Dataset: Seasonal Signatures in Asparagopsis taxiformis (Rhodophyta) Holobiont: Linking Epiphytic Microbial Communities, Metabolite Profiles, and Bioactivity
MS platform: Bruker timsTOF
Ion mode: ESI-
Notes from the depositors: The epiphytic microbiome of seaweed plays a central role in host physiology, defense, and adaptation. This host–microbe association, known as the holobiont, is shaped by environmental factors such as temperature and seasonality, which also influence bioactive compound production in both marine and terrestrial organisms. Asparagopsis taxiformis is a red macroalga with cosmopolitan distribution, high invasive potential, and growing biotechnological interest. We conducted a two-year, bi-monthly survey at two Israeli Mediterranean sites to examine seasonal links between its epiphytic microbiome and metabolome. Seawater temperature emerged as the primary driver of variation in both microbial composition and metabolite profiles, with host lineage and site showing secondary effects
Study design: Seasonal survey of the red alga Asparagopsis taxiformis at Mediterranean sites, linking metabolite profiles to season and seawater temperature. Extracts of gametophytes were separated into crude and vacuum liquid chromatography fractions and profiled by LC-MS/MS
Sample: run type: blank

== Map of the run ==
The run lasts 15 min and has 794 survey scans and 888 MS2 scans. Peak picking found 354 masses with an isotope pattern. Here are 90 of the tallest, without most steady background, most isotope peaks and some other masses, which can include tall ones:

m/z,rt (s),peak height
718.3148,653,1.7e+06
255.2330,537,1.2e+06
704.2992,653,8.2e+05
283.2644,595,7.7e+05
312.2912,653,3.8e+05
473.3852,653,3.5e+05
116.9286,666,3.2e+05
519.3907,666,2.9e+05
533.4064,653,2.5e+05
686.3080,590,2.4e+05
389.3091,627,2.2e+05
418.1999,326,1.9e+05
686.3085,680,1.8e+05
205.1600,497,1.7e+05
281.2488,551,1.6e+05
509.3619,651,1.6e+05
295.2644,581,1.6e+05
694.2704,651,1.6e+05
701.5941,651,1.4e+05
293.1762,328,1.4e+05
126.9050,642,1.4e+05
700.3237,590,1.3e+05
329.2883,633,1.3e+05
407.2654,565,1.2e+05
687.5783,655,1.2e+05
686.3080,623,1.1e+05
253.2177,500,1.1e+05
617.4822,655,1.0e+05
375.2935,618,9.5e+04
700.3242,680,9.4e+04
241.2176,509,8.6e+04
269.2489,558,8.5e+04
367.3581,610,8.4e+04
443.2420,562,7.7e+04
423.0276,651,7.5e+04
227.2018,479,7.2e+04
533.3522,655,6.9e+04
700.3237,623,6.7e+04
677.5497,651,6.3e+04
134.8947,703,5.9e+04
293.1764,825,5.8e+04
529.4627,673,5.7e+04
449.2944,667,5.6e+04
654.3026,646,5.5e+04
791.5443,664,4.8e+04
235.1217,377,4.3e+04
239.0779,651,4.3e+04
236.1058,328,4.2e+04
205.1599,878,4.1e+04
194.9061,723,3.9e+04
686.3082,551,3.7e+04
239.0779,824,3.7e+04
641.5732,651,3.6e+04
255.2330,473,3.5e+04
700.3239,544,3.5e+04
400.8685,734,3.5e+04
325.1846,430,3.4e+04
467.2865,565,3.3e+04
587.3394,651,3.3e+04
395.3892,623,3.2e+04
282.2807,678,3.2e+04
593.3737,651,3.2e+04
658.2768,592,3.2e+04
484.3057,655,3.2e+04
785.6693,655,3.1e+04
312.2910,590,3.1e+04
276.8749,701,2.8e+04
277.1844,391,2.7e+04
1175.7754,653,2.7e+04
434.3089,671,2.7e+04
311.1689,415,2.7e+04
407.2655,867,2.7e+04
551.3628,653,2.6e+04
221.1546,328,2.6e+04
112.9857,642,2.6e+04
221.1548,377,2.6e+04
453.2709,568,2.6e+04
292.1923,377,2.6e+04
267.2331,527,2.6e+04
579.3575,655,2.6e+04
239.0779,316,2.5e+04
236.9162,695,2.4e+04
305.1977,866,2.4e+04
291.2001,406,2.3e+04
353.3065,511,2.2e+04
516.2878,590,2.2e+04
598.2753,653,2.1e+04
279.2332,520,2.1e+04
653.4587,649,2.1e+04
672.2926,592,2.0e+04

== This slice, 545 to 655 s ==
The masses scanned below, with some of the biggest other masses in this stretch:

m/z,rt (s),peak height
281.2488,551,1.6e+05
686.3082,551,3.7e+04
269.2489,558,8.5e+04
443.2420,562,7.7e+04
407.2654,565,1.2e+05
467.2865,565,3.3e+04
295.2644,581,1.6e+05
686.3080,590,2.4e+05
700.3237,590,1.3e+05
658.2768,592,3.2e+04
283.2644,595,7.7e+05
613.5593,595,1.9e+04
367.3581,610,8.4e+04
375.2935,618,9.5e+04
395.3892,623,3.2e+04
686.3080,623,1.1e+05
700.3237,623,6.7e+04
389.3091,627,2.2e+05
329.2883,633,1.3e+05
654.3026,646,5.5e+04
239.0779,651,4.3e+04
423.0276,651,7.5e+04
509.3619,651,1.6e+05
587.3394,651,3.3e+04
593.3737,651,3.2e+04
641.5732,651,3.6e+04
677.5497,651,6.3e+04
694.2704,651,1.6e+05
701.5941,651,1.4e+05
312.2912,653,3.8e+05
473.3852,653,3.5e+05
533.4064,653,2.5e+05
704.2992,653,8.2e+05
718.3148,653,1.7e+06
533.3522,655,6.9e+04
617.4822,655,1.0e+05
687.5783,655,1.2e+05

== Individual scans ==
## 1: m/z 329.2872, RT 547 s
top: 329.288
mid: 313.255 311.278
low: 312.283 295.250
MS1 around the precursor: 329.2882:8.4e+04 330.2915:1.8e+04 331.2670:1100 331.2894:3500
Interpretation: Best ion formula, uncertain: C20H41OS-. A better scan would help confirm this.

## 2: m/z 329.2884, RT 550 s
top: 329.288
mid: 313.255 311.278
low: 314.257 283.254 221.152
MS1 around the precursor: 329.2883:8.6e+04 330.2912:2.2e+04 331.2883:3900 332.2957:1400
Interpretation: Best ion formula, uncertain: C20H41OS-. A better scan would help confirm this.

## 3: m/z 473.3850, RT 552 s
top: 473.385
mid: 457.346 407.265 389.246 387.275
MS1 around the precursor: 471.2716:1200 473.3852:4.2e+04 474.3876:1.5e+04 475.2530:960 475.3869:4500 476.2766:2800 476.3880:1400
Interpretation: Best ion formula, uncertain: C27H53O6-.

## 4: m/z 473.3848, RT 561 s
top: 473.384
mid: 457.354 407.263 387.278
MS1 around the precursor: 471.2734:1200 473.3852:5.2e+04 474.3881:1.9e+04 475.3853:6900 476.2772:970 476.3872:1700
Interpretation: Best ion formula, uncertain: C27H53O6-. This ion alone may not settle the call.

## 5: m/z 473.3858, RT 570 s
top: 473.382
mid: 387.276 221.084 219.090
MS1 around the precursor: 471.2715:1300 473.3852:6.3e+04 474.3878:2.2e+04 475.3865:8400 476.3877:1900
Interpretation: Best ion formula, uncertain: C27H53O6-. This ion alone may not settle the call.

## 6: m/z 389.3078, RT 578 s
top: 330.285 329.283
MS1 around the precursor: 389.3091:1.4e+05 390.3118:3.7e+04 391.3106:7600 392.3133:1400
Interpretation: Best ion formula, uncertain: C25H41O3-. A better scan would help confirm this.

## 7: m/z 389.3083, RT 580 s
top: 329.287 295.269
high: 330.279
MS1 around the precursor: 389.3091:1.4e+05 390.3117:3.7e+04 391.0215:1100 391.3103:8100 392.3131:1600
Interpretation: Ion formula C25H41O3-; adduct and structure open. A better scan would help confirm this.

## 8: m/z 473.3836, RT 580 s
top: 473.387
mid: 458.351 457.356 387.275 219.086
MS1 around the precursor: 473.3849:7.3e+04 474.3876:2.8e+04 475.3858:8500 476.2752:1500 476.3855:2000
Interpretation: Best ion formula, uncertain: C27H53O6-. This ion alone may not settle the call.

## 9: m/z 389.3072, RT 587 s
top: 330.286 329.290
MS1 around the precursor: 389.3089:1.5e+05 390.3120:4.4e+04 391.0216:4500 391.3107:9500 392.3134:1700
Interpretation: Ion formula C25H41O3-; adduct and structure open. A better scan would help confirm this. Some main peaks are unassigned, so the spectrum may be mixed.

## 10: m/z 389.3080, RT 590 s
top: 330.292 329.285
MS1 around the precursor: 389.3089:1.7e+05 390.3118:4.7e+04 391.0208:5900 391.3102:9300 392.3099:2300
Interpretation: Ion formula C25H41O3-; adduct and structure open. A better scan would help confirm this. Estimated probability 0.96.
Peak formulas, by exact mass:
  329.285: C23H37O-
  330.292: C23H38O-•
Ranked candidates for C23H38O [M+CH3COO]-:
  0.16 3-heptadec-7-enylphenol, CCCCCCCCCC=CCCCCCCc1cccc(O)c1
  0.84 something else

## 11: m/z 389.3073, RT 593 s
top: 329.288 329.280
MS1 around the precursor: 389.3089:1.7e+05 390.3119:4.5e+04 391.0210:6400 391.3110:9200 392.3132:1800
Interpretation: Ion formula C25H41O3-; adduct and structure open. A better scan would help confirm this.

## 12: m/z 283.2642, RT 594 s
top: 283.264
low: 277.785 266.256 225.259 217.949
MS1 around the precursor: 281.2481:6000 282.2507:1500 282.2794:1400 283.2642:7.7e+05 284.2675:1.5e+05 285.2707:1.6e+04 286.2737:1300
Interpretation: Ion formula C18H35O2-; adduct and structure open.

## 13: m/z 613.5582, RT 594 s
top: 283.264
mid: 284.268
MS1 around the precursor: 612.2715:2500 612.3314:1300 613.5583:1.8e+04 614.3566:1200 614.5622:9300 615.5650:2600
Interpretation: Tentative formulas, best first: C41H73O3- 0.47. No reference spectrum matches.

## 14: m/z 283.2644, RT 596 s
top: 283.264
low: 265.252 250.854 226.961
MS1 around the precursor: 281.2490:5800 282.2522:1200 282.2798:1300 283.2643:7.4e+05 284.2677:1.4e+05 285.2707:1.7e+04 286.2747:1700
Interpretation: Ion formula C18H35O2-; adduct and structure open. A better scan would help confirm this.

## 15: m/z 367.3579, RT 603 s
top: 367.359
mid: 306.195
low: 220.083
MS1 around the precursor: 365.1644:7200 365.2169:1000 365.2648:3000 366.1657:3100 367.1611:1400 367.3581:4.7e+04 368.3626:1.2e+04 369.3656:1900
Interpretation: Ion formula C24H47O2-; adduct and structure open. A better scan would help confirm this.

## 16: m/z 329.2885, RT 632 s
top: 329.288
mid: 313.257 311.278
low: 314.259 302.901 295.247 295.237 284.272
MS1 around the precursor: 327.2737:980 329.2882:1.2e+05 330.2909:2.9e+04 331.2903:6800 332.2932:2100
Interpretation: Best ion formula, uncertain: C20H41OS-. A better scan would help confirm this. Estimated probability 0.70.
Peak formulas, by exact mass:
  295.247: C19H35S-
  311.278: C20H39S-
  313.257: C19H37OS-
  329.288: C20H41OS- precursor

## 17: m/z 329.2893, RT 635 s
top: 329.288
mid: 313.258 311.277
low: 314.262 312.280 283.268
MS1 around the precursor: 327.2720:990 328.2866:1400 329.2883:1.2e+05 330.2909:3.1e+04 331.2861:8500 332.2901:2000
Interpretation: Best ion formula, uncertain: C19H38NO3-. The selected precursor is its M+1 isotope peak.

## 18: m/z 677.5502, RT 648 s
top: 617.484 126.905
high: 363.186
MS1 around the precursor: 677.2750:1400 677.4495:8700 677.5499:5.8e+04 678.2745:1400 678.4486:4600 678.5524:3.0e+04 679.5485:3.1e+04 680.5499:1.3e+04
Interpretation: Best ion formula, uncertain: C39H78ClO6-. This ion alone may not settle the call. Some main peaks are unassigned, so the spectrum may be mixed.

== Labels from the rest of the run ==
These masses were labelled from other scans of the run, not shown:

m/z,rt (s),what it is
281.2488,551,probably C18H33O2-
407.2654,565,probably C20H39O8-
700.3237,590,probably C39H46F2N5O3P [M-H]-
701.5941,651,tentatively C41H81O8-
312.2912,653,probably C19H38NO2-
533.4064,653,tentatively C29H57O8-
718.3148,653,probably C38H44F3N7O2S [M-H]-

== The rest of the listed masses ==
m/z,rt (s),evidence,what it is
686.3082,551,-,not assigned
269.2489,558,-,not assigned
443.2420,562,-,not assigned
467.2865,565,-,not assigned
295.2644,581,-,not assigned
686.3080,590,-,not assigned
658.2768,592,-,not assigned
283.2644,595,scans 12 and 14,probably C18H35O2-
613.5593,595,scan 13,not assigned
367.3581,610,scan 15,probably C24H47O2-
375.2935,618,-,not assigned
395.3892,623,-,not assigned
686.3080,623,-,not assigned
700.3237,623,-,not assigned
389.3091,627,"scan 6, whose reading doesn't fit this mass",not assigned
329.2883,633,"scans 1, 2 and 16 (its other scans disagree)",tentatively C20H41OS-
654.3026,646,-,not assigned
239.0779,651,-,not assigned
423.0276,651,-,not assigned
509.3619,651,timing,probably [M+Cl]- of the molecule that gives 533.4064 (tentatively C27H54O6)
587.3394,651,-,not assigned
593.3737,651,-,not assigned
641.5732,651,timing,probably [M-H]- of the molecule that gives 677.5497 (tentatively C39H78O6)
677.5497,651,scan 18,"tentatively C39H78ClO6- (the spectrum may be mixed), which with 641.5732 and 687.5783 fits [M+Cl]- of C39H78O6"
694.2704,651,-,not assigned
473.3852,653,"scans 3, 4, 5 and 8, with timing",probably [M-H]- of the molecule that gives 533.4064 (tentatively C27H54O6)
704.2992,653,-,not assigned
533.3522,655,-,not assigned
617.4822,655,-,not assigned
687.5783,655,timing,probably [M+HCOO]- of the molecule that gives 677.5497 (tentatively C39H78O6)

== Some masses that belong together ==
- At 651 s, 3 masses probably come from one molecule, C39H78O6: 677.5497 [M+Cl]-, 641.5732 [M-H]- and 687.5783 [M+HCOO]-.
- At 653 s, 3 masses probably come from one molecule, C27H54O6: 533.4064 [M+CH3COO]-, 473.3852 [M-H]- and 509.3619 [M+Cl]-.